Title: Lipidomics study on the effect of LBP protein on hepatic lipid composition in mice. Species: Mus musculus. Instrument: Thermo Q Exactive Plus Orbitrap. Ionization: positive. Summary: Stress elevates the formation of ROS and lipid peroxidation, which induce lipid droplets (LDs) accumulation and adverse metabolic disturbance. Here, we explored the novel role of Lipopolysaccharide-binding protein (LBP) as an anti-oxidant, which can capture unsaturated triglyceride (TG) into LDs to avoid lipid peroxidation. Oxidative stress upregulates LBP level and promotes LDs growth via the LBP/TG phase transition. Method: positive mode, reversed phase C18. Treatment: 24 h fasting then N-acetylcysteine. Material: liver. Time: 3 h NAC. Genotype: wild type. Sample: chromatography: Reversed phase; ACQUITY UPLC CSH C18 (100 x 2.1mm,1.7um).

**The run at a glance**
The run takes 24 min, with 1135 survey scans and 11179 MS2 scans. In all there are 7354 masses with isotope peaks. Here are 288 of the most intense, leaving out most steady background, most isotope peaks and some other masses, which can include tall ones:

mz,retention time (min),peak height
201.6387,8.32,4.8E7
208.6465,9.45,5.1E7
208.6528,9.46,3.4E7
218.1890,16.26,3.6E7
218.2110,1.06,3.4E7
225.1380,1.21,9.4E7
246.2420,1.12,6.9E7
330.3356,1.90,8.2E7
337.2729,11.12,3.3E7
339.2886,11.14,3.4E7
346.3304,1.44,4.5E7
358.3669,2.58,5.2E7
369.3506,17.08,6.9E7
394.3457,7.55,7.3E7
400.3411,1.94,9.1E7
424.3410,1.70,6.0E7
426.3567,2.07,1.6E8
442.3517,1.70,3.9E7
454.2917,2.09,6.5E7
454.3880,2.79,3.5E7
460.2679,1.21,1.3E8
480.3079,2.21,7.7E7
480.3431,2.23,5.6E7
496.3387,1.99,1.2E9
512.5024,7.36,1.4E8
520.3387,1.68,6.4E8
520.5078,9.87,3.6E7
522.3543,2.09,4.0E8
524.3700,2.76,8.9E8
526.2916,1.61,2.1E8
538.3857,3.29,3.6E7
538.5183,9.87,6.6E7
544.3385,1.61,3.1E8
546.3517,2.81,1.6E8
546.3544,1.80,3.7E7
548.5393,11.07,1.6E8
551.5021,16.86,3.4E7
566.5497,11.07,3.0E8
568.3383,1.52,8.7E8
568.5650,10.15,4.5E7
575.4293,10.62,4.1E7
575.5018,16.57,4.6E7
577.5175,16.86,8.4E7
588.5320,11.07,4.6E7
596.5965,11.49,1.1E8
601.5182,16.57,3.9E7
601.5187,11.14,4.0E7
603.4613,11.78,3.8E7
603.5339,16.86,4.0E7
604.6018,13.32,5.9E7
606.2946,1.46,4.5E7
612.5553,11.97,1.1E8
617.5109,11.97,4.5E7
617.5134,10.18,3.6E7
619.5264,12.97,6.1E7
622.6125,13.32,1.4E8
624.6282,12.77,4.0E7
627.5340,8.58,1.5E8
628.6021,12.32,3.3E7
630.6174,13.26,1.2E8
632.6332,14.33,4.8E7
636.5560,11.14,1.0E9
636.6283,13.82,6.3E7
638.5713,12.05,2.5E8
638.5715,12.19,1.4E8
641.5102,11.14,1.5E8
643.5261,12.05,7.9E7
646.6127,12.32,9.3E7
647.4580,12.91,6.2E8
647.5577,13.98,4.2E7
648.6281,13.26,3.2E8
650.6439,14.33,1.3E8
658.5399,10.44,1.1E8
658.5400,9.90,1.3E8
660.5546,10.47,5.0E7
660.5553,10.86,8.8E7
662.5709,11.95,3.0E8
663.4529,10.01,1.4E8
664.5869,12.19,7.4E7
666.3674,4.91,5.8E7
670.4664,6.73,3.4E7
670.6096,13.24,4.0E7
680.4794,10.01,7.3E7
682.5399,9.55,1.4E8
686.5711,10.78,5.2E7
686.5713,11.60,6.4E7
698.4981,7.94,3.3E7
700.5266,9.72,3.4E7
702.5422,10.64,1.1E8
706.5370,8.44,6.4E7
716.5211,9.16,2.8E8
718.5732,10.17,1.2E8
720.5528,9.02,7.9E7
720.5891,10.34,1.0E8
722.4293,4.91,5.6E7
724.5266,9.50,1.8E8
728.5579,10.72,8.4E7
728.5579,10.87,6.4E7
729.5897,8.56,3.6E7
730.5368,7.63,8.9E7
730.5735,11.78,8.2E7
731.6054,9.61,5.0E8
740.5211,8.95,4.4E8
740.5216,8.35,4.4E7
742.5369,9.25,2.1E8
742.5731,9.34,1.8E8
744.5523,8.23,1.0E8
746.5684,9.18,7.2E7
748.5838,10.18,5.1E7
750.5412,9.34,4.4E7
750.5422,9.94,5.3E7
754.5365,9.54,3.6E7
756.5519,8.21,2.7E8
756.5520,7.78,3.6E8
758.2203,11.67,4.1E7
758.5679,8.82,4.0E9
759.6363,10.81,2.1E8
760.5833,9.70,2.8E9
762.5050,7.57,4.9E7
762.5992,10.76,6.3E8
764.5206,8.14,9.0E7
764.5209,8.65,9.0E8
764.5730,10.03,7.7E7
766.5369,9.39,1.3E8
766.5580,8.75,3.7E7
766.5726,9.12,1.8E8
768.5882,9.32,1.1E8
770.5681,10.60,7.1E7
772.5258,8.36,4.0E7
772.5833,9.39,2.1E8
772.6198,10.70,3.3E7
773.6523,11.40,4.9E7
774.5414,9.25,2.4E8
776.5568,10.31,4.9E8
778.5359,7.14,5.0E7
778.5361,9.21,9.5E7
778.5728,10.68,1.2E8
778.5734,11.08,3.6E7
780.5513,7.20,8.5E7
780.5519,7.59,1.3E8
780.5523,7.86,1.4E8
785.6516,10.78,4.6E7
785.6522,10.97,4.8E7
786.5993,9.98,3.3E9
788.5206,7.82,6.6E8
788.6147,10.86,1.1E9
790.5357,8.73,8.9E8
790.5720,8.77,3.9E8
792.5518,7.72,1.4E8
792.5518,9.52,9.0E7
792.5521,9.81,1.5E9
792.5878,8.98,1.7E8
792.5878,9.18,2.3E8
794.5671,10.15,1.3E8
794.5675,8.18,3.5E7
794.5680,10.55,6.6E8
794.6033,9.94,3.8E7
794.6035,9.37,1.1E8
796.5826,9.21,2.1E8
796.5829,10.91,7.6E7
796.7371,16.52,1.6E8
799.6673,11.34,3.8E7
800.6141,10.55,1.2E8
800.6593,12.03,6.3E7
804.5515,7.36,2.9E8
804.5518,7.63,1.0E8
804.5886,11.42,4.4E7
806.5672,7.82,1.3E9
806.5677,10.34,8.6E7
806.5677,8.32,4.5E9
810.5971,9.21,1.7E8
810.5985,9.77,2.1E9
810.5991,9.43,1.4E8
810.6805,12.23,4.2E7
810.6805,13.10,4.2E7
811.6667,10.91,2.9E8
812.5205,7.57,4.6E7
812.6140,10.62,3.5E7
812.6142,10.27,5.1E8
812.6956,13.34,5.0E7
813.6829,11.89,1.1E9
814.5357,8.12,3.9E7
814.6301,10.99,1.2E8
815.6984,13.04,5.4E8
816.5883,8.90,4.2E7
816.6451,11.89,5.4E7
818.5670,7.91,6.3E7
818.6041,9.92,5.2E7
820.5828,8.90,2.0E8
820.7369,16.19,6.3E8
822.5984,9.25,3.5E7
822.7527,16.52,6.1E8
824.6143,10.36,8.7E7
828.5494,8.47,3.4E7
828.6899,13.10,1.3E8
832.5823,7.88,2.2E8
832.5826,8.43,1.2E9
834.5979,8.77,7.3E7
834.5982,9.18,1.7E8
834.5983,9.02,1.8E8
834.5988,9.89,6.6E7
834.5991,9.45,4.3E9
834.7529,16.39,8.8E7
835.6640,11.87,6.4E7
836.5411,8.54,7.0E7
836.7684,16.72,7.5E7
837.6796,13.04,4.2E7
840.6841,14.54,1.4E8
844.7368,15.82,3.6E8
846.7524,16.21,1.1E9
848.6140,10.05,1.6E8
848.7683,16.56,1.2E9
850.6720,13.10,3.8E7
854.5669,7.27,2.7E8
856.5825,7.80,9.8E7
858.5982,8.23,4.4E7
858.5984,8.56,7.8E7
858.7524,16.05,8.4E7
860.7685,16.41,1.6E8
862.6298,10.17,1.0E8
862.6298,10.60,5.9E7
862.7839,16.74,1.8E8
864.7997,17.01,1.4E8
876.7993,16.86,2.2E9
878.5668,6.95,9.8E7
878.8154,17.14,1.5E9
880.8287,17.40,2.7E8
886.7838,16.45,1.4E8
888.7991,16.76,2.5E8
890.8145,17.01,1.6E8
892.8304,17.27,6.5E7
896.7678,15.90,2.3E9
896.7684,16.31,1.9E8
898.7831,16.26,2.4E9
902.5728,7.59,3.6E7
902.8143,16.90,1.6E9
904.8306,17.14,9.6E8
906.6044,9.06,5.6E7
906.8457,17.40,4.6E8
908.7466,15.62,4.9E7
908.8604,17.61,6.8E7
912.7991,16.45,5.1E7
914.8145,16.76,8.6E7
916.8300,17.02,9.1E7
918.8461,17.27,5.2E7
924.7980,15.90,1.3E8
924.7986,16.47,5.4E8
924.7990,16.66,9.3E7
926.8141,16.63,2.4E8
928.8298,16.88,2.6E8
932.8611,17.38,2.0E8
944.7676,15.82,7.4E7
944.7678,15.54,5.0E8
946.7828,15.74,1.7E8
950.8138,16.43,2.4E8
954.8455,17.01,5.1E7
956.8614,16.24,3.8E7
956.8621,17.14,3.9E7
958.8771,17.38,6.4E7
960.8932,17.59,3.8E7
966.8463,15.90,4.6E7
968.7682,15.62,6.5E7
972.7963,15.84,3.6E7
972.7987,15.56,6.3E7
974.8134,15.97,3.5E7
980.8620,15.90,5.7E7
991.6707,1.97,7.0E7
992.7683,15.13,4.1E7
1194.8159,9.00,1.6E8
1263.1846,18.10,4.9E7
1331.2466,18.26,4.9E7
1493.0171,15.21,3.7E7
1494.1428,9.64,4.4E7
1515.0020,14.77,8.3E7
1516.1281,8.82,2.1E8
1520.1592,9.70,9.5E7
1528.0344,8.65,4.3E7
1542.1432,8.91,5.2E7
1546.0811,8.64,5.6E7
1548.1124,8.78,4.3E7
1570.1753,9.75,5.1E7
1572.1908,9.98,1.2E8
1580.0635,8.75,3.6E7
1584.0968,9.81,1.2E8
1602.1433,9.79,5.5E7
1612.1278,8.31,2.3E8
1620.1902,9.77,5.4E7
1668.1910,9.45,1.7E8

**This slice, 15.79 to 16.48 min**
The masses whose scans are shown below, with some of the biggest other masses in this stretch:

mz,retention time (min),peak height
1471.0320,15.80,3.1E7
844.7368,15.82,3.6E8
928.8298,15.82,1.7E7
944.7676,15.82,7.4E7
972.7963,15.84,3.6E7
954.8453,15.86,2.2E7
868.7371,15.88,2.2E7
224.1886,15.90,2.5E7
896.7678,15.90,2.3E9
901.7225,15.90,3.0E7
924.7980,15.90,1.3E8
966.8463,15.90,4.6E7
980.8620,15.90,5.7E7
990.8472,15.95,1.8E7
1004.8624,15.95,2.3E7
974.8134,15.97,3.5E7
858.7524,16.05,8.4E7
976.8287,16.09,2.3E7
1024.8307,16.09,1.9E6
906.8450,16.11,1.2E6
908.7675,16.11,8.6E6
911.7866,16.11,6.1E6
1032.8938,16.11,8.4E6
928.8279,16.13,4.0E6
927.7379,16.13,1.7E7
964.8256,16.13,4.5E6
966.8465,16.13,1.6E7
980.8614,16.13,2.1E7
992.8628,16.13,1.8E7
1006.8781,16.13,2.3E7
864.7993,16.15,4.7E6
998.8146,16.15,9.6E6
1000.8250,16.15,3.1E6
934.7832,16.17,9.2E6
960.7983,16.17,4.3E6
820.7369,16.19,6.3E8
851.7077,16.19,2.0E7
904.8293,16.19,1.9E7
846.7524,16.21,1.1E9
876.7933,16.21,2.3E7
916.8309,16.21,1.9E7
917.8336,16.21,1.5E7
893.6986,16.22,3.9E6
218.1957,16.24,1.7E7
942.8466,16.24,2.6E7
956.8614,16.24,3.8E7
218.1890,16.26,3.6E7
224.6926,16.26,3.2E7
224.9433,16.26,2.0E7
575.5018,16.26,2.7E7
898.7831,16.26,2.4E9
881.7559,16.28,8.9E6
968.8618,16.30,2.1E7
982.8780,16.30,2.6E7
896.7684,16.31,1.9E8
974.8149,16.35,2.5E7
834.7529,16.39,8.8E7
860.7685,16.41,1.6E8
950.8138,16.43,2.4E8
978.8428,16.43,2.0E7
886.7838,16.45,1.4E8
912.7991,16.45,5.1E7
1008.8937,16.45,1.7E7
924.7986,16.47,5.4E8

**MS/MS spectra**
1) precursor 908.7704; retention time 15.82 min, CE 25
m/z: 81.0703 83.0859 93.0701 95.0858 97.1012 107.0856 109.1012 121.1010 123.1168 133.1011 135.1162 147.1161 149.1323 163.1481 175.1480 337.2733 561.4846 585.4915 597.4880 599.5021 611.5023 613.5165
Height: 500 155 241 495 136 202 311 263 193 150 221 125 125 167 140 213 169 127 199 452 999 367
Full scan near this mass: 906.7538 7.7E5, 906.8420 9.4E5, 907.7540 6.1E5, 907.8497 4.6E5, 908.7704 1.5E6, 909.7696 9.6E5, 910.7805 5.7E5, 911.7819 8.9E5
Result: Best ion formula, uncertain: C58H102NO6+.
Peak assignments: 611.5023: C40H67O4+; 599.5021: C39H67O4+; 597.4880: C39H65O4+; 337.2733: C21H37O3+; 175.1480: C13H19+; 163.1481: C12H19+; 149.1323: C11H17+; 147.1161: C11H15+; 135.1162: C10H15+; 133.1011: C10H13+; 123.1168: C9H15+; 121.1010: C9H13+; 109.1012: C8H13+; 107.0856: C8H11+; 97.1012: C7H13+; 95.0858: C7H11+; 93.0701: C7H9+; 83.0859: C6H11+; 81.0703: C6H9+

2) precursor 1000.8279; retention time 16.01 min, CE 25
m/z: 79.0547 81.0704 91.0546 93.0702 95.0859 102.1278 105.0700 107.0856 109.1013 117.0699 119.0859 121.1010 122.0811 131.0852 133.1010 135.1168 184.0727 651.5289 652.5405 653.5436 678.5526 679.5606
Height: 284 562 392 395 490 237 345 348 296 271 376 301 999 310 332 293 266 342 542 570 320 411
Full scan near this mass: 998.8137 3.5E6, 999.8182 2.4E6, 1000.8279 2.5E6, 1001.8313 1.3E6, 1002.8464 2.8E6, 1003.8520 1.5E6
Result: Low-mass fragments fit 135.1168 C10H15+, 133.1010 C10H13+, 131.0852 C10H11+, 122.0811 C4H12NO3+, 121.1010 C9H13+, 119.0859 C9H11+, 117.0699 C9H9+, 109.1013 C8H13+, 107.0856 C8H11+, 105.0700 C8H9+, 102.1278 C6H16N+, 95.0859 C7H11+, 93.0702 C7H9+, 91.0546 C7H7+, 81.0704 C6H9+, 79.0547 C6H7+.

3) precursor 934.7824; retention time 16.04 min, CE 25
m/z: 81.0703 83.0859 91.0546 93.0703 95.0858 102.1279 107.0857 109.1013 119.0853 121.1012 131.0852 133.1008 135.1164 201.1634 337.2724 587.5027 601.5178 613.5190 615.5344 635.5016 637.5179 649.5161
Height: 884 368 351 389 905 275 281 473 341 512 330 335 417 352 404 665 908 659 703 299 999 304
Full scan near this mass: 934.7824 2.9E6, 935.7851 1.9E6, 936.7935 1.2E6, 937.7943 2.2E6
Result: Best ion formula, uncertain: C60H104NO6+.
Peak assignments: 637.5179: C42H69O4+; 635.5016: C42H67O4+; 615.5344: C40H71O4+; 613.5190: C40H69O4+; 601.5178: C39H69O4+; 587.5027: C38H67O4+; 201.1634: C15H21+; 135.1164: C10H15+; 133.1008: C10H13+; 131.0852: C10H11+; 121.1012: C9H13+; 119.0853: C9H11+; 109.1013: C8H13+; 107.0857: C8H11+; 95.0858: C7H11+; 93.0703: C7H9+; 91.0546: C7H7+; 83.0859: C6H11+; 81.0703: C6H9+

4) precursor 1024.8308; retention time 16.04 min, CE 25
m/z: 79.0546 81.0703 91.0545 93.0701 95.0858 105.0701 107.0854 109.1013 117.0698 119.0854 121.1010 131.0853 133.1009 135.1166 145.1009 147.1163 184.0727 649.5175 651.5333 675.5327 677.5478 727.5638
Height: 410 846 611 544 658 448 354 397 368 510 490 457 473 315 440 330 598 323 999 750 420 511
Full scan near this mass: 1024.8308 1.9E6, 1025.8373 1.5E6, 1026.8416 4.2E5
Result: Precursor ion composition C67H110NO6+; no structure assigned.
Peak assignments: 651.5333: C43H71O4+; 649.5175: C43H69O4+; 147.1163: C11H15+; 145.1009: C11H13+; 135.1166: C10H15+; 133.1009: C10H13+; 131.0853: C10H11+; 121.1010: C9H13+; 119.0854: C9H11+; 117.0698: C9H9+; 109.1013: C8H13+; 107.0854: C8H11+; 105.0701: C8H9+; 95.0858: C7H11+; 93.0701: C7H9+; 91.0545: C7H7+; 81.0703: C6H9+; 79.0546: C6H7+

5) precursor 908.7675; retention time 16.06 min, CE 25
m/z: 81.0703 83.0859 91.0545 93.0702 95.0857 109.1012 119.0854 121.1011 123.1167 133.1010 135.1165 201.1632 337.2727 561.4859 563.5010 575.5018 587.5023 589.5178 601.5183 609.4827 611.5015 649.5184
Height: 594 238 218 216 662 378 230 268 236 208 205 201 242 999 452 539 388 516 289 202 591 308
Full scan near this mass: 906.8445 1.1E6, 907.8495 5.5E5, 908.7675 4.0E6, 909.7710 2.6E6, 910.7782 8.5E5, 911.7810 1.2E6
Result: Ion formula C58H102NO6+; adduct and structure open.
Peak assignments: 649.5184: C43H69O4+; 601.5183: C39H69O4+; 589.5178: C38H69O4+; 587.5023: C38H67O4+; 575.5018: C37H67O4+; 201.1632: C15H21+; 135.1165: C10H15+; 133.1010: C10H13+; 123.1167: C9H15+; 121.1011: C9H13+; 119.0854: C9H11+; 109.1012: C8H13+; 95.0857: C7H11+; 93.0702: C7H9+; 91.0545: C7H7+; 83.0859: C6H11+; 81.0703: C6H9+

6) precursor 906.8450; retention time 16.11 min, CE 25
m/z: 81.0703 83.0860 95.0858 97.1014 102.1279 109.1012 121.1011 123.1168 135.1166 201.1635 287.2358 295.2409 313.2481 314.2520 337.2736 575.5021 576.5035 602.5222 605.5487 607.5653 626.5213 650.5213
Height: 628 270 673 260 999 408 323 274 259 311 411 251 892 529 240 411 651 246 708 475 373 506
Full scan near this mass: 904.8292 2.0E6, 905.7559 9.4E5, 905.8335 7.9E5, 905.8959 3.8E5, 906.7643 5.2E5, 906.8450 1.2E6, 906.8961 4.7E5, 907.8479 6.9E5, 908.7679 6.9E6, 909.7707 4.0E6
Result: Best ion formula, uncertain: C57H112NO6+.
Peak assignments: 607.5653: C39H75O4+; 605.5487: C39H73O4+; 337.2736: C21H37O3+; 201.1635: C15H21+; 135.1166: C10H15+; 123.1168: C9H15+; 121.1011: C9H13+; 109.1012: C8H13+; 97.1014: C7H13+; 95.0858: C7H11+; 83.0860: C6H11+; 81.0703: C6H9+

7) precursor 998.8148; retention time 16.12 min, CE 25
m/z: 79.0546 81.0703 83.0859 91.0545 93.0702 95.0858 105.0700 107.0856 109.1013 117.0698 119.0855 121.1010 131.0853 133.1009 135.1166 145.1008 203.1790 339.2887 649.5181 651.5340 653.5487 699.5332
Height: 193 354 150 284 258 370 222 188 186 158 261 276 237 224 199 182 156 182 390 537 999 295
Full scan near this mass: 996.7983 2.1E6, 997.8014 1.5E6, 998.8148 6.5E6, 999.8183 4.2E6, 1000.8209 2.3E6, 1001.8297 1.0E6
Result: Best ion formula, uncertain: C65H108NO6+.
Peak assignments: 699.5332: C47H71O4+; 653.5487: C43H73O4+; 651.5340: C43H71O4+; 649.5181: C43H69O4+; 339.2887: C21H39O3+; 203.1790: C15H23+; 145.1008: C11H13+; 135.1166: C10H15+; 133.1009: C10H13+; 131.0853: C10H11+; 121.1010: C9H13+; 119.0855: C9H11+; 117.0698: C9H9+; 109.1013: C8H13+; 107.0856: C8H11+; 105.0700: C8H9+; 95.0858: C7H11+; 93.0702: C7H9+; 91.0545: C7H7+; 83.0859: C6H11+; 81.0703: C6H9+; 79.0546: C6H7+

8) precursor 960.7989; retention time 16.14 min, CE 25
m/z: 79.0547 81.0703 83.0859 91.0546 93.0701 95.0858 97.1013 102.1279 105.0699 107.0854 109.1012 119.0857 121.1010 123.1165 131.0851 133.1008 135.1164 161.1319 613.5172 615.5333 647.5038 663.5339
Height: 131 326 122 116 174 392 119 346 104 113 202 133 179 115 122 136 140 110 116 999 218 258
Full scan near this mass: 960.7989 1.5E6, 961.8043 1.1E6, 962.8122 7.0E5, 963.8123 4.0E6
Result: Ion formula C62H106NO6+; adduct and structure open.
Peak assignments: 663.5339: C44H71O4+; 647.5038: C43H67O4+; 615.5333: C40H71O4+; 161.1319: C12H17+; 135.1164: C10H15+; 133.1008: C10H13+; 131.0851: C10H11+; 123.1165: C9H15+; 121.1010: C9H13+; 119.0857: C9H11+; 109.1012: C8H13+; 107.0854: C8H11+; 105.0699: C8H9+; 97.1013: C7H13+; 95.0858: C7H11+; 93.0701: C7H9+; 91.0546: C7H7+; 83.0859: C6H11+; 81.0703: C6H9+; 79.0547: C6H7+

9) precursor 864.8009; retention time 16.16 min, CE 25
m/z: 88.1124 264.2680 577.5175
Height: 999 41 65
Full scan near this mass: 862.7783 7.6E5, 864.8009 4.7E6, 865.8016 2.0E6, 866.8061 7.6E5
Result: Ion formula C54H106NO6+; adduct and structure open.
Peak assignments: 577.5175: C37H69O4+; 264.2680: C18H34N+

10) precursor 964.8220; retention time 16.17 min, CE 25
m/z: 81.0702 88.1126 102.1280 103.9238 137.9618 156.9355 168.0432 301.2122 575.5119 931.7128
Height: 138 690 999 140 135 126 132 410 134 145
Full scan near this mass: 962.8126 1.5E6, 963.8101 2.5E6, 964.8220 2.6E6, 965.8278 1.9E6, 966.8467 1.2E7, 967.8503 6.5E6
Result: Low-mass fragments fit 102.1280 C6H16N+, 88.1126 C5H14N+, 81.0702 C6H9+.

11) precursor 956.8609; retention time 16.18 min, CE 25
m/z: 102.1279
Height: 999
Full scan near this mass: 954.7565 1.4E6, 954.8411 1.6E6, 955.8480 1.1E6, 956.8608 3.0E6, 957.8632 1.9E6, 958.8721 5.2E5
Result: Best ion formula, uncertain: C61H114NO6+.

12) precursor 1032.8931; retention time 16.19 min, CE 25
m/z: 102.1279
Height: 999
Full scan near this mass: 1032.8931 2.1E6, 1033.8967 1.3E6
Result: Best ion formula, uncertain: C67H118NO6+.

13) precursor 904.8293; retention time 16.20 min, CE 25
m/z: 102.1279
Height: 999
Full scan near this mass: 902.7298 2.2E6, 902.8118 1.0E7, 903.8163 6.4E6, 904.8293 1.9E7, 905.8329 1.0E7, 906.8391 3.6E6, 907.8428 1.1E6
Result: Best ion formula, uncertain: C57H110NO6+.

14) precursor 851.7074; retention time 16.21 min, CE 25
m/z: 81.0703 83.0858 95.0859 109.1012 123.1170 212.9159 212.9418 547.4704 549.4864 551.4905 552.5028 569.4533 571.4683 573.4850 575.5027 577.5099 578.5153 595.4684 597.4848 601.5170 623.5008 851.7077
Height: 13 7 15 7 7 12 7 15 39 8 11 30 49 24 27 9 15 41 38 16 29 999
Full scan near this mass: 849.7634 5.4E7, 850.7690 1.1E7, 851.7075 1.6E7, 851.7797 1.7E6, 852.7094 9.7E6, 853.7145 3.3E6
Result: C53H96NaO6+; most likely C53H96O6 as [M+Na]+. No structure assigned.
Peak assignments: 851.7077: C53H96NaO6+ precursor; 623.5008: C39H68NaO4+; 601.5170: C37H70NaO4+; 597.4848: C37H66NaO4+; 595.4684: C37H64NaO4+; 573.4850: C35H66NaO4+; 571.4683: C35H64NaO4+; 569.4533: C35H62NaO4+; 547.4704: C33H64NaO4+; 123.1170: C9H15+; 109.1012: C8H13+; 95.0859: C7H11+; 83.0858: C6H11+; 81.0703: C6H9+

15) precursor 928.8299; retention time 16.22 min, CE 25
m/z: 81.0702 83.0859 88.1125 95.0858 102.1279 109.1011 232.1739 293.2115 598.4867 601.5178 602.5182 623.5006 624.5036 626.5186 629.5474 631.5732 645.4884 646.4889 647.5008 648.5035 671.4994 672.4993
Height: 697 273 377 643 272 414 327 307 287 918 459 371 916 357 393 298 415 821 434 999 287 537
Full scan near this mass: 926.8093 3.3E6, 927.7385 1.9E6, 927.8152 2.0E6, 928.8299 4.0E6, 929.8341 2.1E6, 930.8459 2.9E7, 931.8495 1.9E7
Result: Best ion formula, uncertain: C59H110NO6+.

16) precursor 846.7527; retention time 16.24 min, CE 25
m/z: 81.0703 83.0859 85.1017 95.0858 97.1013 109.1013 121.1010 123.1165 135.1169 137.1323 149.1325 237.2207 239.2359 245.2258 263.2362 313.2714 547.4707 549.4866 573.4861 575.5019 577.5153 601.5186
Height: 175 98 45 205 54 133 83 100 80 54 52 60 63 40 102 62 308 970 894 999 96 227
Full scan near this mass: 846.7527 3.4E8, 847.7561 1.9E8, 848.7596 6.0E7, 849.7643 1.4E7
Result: Comes out with scan 14, and the two masses fit one molecule, C53H96O6, as [M+Na]+ there and [M+NH4]+ here. Level 3: TG 50:3 | C53H96O6 | [M+NH4]+.
Peak assignments: 601.5186: C39H69O4+; 575.5019: C37H67O4+; 549.4866: C35H65O4+; 547.4707: C35H63O4+; 263.2362: C18H31O+; 245.2258: C18H29+; 237.2207: C16H29O+; 149.1325: C11H17+; 137.1323: C10H17+; 135.1169: C10H15+; 123.1165: C9H15+; 121.1010: C9H13+; 109.1013: C8H13+; 97.1013: C7H13+; 95.0858: C7H11+; 85.1017: C6H13+; 83.0859: C6H11+; 81.0703: C6H9+

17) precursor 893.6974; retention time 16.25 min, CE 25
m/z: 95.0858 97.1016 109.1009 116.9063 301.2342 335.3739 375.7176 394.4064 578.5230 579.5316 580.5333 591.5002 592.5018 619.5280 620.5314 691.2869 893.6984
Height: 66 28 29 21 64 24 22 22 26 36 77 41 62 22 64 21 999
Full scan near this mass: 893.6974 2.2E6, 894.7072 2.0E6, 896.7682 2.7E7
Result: Best ion formula, uncertain: C55H98KO6+.
Peak assignments: 893.6984: C55H98KO6+ precursor; 620.5314: C41H73KO+•; 619.5280: C39H71O5+; 592.5018: C39H69KO+•; 591.5002: C37H67O5+; 109.1009: C8H13+; 97.1016: C7H13+; 95.0858: C7H11+

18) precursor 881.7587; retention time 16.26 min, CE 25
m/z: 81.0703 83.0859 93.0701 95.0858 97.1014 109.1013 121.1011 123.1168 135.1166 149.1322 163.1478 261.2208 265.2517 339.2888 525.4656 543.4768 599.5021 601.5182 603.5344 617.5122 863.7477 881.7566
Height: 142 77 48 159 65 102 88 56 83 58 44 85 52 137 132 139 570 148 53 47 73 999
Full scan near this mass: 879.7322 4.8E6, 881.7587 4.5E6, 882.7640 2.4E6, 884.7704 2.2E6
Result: C57H101O6+; most likely C57H100O6 as [M+H]+. No structure assigned.
Peak assignments: 881.7566: C57H101O6+ precursor; 863.7477: C57H99O5+ (H2O lost); 617.5122: C39H69O5+; 603.5344: C39H71O4+; 601.5182: C39H69O4+; 599.5021: C39H67O4+; 543.4768: C36H63O3+; 525.4656: C36H61O2+; 339.2888: C21H39O3+; 261.2208: C18H29O+; 163.1478: C12H19+; 149.1322: C11H17+; 135.1166: C10H15+; 123.1168: C9H15+; 121.1011: C9H13+; 109.1013: C8H13+; 97.1014: C7H13+; 95.0858: C7H11+; 93.0701: C7H9+; 83.0859: C6H11+; 81.0703: C6H9+

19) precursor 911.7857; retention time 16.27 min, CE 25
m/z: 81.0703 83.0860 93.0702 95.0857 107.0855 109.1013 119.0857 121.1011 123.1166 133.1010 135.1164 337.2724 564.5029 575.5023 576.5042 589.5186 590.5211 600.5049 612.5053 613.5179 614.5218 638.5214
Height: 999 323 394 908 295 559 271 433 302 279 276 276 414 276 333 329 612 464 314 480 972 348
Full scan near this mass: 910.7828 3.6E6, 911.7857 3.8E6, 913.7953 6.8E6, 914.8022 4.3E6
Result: Best ion formula, uncertain: C58H104NO6+.

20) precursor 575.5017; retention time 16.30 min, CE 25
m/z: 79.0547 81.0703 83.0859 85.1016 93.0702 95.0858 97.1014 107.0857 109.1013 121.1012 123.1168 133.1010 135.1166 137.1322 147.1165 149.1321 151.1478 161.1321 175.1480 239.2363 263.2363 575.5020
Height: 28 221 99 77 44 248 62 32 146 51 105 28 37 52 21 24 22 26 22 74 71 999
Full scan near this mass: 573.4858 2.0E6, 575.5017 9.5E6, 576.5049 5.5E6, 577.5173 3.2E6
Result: Best ion formula, uncertain: C37H67O4+. The call may need more than this one scan.
Peak assignments: 575.5020: C37H67O4+ precursor; 263.2363: C18H31O+; 239.2363: C16H31O+; 175.1480: C13H19+; 161.1321: C12H17+; 151.1478: C11H19+; 149.1321: C11H17+; 147.1165: C11H15+; 137.1322: C10H17+; 135.1166: C10H15+; 133.1010: C10H13+; 123.1168: C9H15+; 121.1012: C9H13+; 109.1013: C8H13+; 107.0857: C8H11+; 97.1014: C7H13+; 95.0858: C7H11+; 93.0702: C7H9+; 85.1016: C6H13+; 83.0859: C6H11+; 81.0703: C6H9+; 79.0547: C6H7+

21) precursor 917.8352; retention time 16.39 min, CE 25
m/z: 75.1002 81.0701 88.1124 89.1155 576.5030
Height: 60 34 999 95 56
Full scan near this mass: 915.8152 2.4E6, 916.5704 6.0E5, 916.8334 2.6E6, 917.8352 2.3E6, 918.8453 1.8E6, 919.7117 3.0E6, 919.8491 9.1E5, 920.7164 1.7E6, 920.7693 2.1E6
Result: Ion formula C58H110NO6+; adduct and structure open. Class: Glycerolipids. What was isolated is the M+1 isotope of that ion.

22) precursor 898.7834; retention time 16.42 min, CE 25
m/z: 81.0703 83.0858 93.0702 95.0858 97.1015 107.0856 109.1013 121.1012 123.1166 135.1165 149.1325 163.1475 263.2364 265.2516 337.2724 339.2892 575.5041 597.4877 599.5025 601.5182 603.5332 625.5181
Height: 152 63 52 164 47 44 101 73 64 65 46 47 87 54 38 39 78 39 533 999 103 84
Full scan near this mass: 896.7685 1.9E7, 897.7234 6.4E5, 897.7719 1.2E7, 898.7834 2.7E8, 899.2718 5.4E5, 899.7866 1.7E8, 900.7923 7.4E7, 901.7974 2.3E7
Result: Comes out with scan 18, and together they fit one molecule, C57H100O6, as [M+H]+ there and [M+NH4]+ here. Lipid: TG 54:5 (C57H100O6, [M+NH4]+).
Peak assignments: 625.5181: C41H69O4+; 603.5332: C39H71O4+; 601.5182: C39H69O4+; 599.5025: C39H67O4+; 575.5041: C37H67O4+; 263.2364: C18H31O+; 163.1475: C12H19+; 149.1325: C11H17+; 135.1165: C10H15+; 123.1166: C9H15+; 121.1012: C9H13+; 109.1013: C8H13+; 107.0856: C8H11+; 97.1015: C7H13+; 95.0858: C7H11+; 93.0702: C7H9+; 83.0858: C6H11+; 81.0703: C6H9+

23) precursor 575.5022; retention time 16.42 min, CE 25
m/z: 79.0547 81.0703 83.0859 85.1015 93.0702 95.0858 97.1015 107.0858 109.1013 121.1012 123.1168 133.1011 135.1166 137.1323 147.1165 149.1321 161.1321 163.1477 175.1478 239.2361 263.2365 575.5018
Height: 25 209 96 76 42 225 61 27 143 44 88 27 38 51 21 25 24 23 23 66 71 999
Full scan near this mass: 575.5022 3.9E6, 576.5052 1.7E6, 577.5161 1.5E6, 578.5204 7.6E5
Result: Ion formula C37H67O4+; adduct and structure open. Class: Glycerolipids.
Peak assignments: 575.5018: C37H67O4+ precursor; 263.2365: C18H31O+; 175.1478: C13H19+; 163.1477: C12H19+; 161.1321: C12H17+; 149.1321: C11H17+; 147.1165: C11H15+; 137.1323: C10H17+; 135.1166: C10H15+; 133.1011: C10H13+; 123.1168: C9H15+; 121.1012: C9H13+; 109.1013: C8H13+; 107.0858: C8H11+; 97.1015: C7H13+; 95.0858: C7H11+; 93.0702: C7H9+; 85.1015: C6H13+; 83.0859: C6H11+; 81.0703: C6H9+; 79.0547: C6H7+

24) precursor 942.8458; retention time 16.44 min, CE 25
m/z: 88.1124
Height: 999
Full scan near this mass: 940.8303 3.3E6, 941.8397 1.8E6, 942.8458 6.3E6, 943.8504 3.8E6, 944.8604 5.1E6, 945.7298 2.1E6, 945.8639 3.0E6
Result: Best ion formula, uncertain: C60H112NO6+.

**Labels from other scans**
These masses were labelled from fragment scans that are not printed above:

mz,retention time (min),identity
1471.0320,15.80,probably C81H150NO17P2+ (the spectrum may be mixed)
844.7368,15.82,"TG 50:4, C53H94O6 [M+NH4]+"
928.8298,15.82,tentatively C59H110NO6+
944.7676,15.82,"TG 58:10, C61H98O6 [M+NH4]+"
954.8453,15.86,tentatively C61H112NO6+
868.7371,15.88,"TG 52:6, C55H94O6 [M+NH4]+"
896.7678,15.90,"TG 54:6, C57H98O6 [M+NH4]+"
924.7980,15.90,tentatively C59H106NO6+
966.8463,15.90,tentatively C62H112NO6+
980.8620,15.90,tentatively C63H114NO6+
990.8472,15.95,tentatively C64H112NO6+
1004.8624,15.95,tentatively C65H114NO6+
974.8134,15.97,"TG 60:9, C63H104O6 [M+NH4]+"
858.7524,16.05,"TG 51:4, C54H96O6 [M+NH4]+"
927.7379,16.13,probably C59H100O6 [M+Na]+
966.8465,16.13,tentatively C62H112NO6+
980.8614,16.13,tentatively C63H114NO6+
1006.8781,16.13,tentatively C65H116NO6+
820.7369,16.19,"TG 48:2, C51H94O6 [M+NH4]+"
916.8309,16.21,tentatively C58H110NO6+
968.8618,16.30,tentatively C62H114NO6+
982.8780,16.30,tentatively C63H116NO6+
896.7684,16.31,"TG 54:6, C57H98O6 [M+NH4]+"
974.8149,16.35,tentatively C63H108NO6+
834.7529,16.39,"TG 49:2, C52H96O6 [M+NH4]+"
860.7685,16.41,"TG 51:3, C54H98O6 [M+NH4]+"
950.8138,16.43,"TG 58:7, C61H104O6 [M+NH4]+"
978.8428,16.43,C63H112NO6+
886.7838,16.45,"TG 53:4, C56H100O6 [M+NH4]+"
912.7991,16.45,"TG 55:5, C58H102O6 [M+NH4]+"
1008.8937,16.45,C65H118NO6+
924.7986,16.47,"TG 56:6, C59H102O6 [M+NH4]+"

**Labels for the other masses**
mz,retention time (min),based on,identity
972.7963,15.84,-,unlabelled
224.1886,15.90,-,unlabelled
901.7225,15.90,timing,probably [M+Na]+ of the molecule that gives 896.7678 (TG 54:6)
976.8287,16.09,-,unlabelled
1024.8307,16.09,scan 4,C67H110NO6+
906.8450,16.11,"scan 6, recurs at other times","tentatively C57H112NO6+ (perhaps background, or a peak's tail)"
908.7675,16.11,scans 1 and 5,tentatively C58H102NO6+
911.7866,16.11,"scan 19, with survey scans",probably an isotope peak of 910.7831
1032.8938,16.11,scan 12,tentatively C67H118NO6+
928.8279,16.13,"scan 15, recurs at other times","tentatively C59H110NO6+ (perhaps background, or a peak's tail)"
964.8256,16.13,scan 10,unlabelled
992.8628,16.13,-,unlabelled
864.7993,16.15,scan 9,C54H106NO6+
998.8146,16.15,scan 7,tentatively C65H108NO6+
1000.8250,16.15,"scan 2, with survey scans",probably an isotope peak of 998.8146
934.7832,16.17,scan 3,tentatively C60H104NO6+
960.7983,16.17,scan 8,C62H106NO6+
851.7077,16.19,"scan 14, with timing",probably [M+Na]+ of the molecule that gives 846.7524 (TG 50:3)
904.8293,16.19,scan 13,tentatively C57H110NO6+
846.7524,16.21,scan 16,"TG 50:3, C53H96O6 [M+NH4]+"
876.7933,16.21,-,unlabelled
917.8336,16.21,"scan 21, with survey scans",probably an isotope peak of 916.8309
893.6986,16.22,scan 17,tentatively C55H98KO6+
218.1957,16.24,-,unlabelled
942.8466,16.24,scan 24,tentatively C60H112NO6+
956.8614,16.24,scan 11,tentatively C61H114NO6+
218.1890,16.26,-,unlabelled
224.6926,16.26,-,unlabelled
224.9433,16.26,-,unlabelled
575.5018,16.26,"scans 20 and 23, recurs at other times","tentatively C37H67O4+ (perhaps background, or a peak's tail)"
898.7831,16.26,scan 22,"TG 54:5, C57H100O6 [M+NH4]+"
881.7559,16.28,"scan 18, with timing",probably [M+H]+ of the molecule that gives 898.7831 (TG 54:5)

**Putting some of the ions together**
- At 15.90 min, 2 masses probably come from one molecule, TG 54:6 (C57H98O6): 896.7678 [M+NH4]+ and 901.7225 [M+Na]+.
- At 16.21 min, 2 masses probably come from one molecule, TG 50:3 (C53H96O6): 846.7524 [M+NH4]+ and 851.7077 [M+Na]+.
- At 16.26 min, 2 masses probably come from one molecule, TG 54:5 (C57H100O6): 898.7831 [M+NH4]+ and 881.7559 [M+H]+.